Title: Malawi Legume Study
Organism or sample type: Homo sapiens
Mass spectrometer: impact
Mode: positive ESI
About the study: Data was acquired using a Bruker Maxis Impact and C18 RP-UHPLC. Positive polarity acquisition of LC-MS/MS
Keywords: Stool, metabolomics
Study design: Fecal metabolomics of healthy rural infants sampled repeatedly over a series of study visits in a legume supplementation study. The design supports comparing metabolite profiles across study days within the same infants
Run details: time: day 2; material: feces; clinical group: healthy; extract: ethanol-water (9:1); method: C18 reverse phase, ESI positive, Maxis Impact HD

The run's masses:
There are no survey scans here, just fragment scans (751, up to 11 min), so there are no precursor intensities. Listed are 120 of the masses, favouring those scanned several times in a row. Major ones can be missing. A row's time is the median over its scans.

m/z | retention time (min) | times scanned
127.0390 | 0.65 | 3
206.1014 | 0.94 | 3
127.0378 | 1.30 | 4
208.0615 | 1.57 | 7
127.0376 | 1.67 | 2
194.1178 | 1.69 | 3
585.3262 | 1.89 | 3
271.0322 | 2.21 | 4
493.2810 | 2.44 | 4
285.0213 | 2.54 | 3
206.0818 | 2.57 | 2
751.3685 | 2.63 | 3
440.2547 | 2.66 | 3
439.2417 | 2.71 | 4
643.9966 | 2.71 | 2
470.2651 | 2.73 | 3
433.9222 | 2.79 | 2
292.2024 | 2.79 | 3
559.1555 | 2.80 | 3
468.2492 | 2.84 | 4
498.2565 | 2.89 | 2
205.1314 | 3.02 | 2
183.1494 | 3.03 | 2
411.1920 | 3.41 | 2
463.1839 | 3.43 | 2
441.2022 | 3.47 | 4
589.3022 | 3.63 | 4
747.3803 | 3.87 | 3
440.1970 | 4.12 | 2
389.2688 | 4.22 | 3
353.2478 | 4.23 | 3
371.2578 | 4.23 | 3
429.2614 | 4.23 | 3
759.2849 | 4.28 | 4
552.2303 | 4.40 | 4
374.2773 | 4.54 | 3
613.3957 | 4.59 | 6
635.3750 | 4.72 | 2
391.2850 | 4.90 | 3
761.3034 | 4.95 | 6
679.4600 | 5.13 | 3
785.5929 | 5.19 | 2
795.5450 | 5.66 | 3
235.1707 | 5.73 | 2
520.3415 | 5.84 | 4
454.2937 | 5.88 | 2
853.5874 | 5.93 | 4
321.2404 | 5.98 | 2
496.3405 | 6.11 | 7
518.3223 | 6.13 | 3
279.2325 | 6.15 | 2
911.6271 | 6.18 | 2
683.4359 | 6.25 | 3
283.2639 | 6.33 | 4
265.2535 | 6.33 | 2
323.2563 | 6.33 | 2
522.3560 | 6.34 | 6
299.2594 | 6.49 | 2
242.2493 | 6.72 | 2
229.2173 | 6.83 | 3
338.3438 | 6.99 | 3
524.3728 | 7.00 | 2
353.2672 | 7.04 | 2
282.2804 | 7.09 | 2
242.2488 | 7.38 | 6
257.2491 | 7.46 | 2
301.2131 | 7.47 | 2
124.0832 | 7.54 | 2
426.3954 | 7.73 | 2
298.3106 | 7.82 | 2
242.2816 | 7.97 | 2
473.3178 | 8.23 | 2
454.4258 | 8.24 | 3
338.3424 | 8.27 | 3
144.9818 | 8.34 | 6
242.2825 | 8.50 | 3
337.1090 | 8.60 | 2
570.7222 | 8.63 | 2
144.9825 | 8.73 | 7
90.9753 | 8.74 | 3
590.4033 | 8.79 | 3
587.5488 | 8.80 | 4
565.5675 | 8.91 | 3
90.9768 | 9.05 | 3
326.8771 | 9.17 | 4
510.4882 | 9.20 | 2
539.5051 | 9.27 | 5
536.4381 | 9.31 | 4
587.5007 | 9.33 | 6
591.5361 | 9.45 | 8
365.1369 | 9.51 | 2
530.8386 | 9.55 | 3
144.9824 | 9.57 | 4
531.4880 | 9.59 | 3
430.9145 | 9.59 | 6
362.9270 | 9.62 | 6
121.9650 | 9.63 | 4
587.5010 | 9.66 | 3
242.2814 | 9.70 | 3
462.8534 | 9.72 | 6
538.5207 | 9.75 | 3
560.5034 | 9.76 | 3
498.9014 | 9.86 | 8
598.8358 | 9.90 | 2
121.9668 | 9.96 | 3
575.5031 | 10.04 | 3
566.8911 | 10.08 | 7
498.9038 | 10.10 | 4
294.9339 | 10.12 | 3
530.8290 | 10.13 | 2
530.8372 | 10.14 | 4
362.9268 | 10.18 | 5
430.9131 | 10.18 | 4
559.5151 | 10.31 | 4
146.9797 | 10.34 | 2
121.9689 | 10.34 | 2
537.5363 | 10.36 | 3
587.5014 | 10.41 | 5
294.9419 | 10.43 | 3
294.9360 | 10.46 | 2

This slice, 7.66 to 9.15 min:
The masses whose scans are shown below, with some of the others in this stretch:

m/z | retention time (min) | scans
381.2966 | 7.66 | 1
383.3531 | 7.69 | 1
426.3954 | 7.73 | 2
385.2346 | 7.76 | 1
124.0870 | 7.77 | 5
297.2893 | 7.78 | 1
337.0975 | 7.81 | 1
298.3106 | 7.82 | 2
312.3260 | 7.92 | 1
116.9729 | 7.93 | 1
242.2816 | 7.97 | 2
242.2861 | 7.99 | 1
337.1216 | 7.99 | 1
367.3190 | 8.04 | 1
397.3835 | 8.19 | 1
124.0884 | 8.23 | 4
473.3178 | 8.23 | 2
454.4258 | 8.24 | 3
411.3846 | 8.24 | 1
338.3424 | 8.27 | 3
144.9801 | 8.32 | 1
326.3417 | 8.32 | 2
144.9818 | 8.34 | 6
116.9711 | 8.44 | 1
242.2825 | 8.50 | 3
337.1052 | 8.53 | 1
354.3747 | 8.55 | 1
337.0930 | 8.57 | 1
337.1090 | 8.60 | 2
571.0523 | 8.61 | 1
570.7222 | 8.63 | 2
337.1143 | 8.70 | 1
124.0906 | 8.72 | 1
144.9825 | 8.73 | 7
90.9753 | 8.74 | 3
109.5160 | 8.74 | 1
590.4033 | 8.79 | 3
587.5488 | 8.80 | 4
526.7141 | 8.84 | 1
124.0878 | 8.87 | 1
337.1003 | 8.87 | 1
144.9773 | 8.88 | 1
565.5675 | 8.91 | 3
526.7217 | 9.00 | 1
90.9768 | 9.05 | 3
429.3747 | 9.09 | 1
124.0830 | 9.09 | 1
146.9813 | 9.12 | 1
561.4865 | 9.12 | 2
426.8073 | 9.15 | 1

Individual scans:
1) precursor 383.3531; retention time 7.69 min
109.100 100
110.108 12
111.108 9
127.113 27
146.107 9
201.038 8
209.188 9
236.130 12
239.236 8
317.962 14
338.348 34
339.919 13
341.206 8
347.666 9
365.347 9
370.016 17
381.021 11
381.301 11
Composition C24H47O3+; not identified further. A better scan would help confirm this. Much of the strong signal is not assigned to this ion.

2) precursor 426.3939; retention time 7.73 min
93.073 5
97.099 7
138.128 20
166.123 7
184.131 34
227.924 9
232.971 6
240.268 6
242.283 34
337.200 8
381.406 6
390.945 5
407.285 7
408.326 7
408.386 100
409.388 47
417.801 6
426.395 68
Composition C26H52NO3+; not identified further. A better scan would help confirm this. (p = 0.96).
Assigned peaks: 138.128 C9H16N+; 166.123 C10H16NO+; 240.268 C16H34N+ (loss of C10H18O3); 242.283 C16H36N+ (loss of C10H16O3); 408.386 C26H50NO2+ (loss of H2O); 426.395 precursor

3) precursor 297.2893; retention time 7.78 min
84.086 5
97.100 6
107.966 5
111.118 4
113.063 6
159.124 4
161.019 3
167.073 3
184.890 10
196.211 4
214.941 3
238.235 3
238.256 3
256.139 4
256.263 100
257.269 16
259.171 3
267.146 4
Ion formula probably C18H37N2O+. A better scan would help confirm this. (p = 0.68).
Assigned peaks: 111.118 C8H15+ (loss of C10H22N2O); 256.263 C16H34NO+ (loss of C2H3N)

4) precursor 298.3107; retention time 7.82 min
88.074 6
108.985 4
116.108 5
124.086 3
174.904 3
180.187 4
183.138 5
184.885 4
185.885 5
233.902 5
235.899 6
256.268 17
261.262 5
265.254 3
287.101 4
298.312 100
Likely formula C19H39NO ([M+H]+, ion C19H40NO+).

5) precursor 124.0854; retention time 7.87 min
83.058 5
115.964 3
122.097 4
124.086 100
Ion formula probably C4H11N3Na+. A better scan would help confirm this.

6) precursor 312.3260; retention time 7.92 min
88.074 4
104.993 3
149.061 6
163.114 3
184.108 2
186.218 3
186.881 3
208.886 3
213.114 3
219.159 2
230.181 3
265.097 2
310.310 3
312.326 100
Ion formula probably C20H42NO+. A better scan would help confirm this.

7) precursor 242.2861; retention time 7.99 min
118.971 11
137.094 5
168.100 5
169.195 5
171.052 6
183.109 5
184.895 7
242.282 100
Ion formula probably C16H36N+. A better scan would help confirm this.

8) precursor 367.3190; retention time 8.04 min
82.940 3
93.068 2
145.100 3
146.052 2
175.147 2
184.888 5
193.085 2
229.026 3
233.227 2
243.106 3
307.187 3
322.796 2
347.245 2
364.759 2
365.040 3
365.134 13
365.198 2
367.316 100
Ion formula probably C21H44NaO3+. A better scan would help confirm this.

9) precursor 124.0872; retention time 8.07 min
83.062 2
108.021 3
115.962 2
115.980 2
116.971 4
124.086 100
Ion formula probably C6H10N3+. A better scan would help confirm this.

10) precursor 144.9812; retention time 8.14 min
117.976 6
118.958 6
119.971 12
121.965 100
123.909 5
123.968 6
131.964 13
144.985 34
Likely inorganic or metal-containing ion. (p = 0.80)

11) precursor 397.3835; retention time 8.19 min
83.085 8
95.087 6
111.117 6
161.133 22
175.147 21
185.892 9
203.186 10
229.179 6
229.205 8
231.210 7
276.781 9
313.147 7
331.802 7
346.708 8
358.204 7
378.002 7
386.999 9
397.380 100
Ion formula probably C29H49+. A better scan would help confirm this.

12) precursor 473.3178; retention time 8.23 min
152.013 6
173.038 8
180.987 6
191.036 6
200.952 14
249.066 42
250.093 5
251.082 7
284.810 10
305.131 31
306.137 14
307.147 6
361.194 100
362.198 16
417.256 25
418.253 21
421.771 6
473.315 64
Likely formula C29H45O3P ([M+H]+, ion C29H46O3P+). (p = 0.89). Likely class: Benzene and substituted derivatives.
Assigned peaks: 249.066 C13H14O3P+; 251.082 C13H16O3P+; 305.131 C17H22O3P+ (loss of C12H24); 307.147 C17H24O3P+ (loss of C12H22); 361.194 C21H30O3P+ (loss of C8H16); 417.256 C25H38O3P+ (loss of C4H8); 473.315 precursor
Structure candidates for C29H45O3P [M+H]+, most likely first: CC(C)(C)c1ccc(OP(C)(=O)Oc2ccc(C(C)(C)C)cc2C(C)(C)C)c(C(C)(C)C)c1 25%; bis(2,4-ditert-butylphenyl) methyl phosphite, COP(Oc1ccc(C(C)(C)C)cc1C(C)(C)C)Oc1ccc(C(C)(C)C)cc1C(C)(C)C 14%; Cc1cc(C(C)(C)C)c(OP(O)Oc2ccc(C(C)(C)C)cc2C(C)(C)C)c(C(C)(C)C)c1 11%; something else 50%

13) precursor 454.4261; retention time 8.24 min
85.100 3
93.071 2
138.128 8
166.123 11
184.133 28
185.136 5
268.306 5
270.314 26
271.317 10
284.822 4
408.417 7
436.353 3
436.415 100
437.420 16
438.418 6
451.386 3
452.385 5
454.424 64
[M+H]+ of C28H55NO3; a weak lead is 10-(octadecylamino)-10-oxodecanoic acid, CCCCCCCCCCCCCCCCCCNC(=O)CCCCCCCCC(=O)O or something close to it. (p = 0.65). Likely class: Fatty Acyls.
Assigned peaks: 138.128 C9H16N+; 166.123 C10H16NO+; 184.133 C10H18NO2+; 270.314 C18H40N+ (loss of C10H16O3); 408.417 C27H54NO+ (loss of CH2O2); 436.415 C28H54NO2+ (loss of H2O); 454.424 precursor

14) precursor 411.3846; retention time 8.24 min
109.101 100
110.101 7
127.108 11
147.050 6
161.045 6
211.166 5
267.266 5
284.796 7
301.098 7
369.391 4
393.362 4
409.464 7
Composition C26H51O3+; not identified further. A better scan would help confirm this. (p = 0.92).
Assigned peaks: 109.101 C8H13+
Structure candidates for C26H50O3 [M+H]+, most likely first: 4-(oxolan-2-yl)butan-2-yl octadecanoate, CCCCCCCCCCCCCCCCCC(=O)OC(C)CCC1CCCO1 10%; something else 90%

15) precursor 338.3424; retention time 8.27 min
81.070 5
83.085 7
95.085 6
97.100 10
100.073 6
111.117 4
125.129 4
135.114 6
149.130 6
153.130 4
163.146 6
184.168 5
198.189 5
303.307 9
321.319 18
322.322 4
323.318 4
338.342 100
Composition C22H44NO+; not identified further.

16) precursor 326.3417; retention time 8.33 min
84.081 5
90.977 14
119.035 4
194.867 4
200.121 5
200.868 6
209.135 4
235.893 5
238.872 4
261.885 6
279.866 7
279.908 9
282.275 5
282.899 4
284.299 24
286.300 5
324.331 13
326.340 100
Ion formula probably C21H44NO+. A better scan would help confirm this.

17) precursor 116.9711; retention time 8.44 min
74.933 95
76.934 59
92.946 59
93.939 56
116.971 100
Likely inorganic or metal-containing ion. (p = 0.80)

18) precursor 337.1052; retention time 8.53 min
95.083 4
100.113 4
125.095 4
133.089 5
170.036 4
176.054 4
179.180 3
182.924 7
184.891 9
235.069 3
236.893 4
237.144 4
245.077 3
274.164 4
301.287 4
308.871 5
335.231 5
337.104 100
Ion formula probably C18H18NaO5+. A better scan would help confirm this.

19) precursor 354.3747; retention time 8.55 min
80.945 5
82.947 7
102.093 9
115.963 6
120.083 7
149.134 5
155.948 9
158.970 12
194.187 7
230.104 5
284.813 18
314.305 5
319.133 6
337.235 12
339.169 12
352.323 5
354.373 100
Ion formula probably C23H48NO+. A better scan would help confirm this.

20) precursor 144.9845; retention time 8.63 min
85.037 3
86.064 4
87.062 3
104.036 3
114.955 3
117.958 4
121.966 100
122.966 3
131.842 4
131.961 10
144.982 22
Likely inorganic or metal-containing ion. (p = 0.80)

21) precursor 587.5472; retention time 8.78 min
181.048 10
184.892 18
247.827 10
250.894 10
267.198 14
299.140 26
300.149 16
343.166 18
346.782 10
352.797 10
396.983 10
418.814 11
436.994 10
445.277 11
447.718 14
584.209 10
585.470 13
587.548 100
Ion formula probably C36H72N2NaO2+. This ion alone may not settle the call.

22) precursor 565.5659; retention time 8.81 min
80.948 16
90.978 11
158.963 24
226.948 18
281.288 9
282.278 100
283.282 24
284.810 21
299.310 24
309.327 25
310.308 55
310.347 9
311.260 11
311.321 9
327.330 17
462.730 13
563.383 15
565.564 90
Ion formula probably C36H73N2O2+. A better scan would help confirm this.

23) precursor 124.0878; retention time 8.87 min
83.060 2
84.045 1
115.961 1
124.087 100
Ion formula probably C6H10N3+.

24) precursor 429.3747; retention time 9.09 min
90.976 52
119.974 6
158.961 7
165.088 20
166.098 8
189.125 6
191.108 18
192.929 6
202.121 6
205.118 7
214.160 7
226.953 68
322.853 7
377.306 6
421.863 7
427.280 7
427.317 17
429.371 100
Composition C29H49O2+; not identified further. A better scan would help confirm this. Much of the strong signal is not assigned to this ion.

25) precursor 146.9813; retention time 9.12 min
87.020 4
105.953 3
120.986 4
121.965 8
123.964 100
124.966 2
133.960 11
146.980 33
Likely inorganic or metal-containing ion. (p = 0.80)

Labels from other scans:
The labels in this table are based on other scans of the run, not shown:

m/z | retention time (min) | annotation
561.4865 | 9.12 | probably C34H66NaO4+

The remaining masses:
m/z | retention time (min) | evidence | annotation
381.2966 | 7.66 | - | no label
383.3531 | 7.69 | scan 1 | probably C24H47O3+ (the spectrum may be mixed)
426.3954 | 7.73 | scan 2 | probably C26H52NO3+
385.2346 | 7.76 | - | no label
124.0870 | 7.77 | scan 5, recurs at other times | tentatively C4H11N3Na+ (perhaps background, or a peak's tail)
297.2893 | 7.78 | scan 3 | tentatively C18H37N2O+
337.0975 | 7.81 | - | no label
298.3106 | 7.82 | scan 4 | probably C19H39NO [M+H]+
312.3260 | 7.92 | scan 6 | tentatively C20H42NO+
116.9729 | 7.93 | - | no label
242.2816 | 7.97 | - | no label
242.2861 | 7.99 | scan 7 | tentatively C16H36N+
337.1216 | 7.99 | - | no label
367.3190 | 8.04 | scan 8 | tentatively C21H44NaO3+
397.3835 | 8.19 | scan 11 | tentatively C29H49+
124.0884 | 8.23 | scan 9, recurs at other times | tentatively C6H10N3+ (perhaps background, or a peak's tail)
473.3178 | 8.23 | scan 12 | probably C29H45O3P [M+H]+
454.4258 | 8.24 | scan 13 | tentatively 10-(octadecylamino)-10-oxodecanoic acid or an isomer, C28H55NO3 [M+H]+, usually a lab contaminant
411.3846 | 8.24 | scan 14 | probably C26H51O3+
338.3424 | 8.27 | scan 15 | probably C22H44NO+
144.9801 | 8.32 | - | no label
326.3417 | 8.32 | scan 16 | tentatively C21H44NO+
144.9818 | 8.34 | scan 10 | probably an inorganic or metal-containing ion
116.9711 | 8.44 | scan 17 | probably an inorganic or metal-containing ion
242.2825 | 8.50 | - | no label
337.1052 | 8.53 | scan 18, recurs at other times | tentatively C18H18NaO5+ (perhaps background, or a peak's tail)
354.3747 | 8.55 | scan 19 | tentatively C23H48NO+
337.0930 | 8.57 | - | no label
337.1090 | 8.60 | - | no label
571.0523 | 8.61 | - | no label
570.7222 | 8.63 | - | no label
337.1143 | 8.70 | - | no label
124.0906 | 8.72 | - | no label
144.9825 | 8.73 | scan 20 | probably an inorganic or metal-containing ion
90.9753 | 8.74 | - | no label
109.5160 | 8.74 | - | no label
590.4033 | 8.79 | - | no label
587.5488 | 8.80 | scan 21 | tentatively C36H72N2NaO2+
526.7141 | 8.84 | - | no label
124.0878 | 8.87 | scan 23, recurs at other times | tentatively C6H10N3+ (perhaps background, or a peak's tail)
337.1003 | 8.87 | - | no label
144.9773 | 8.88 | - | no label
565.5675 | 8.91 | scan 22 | tentatively C36H73N2O2+
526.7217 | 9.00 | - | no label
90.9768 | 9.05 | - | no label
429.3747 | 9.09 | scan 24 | probably C29H49O2+ (the spectrum may be mixed)
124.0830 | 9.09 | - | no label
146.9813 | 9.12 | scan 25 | probably an inorganic or metal-containing ion
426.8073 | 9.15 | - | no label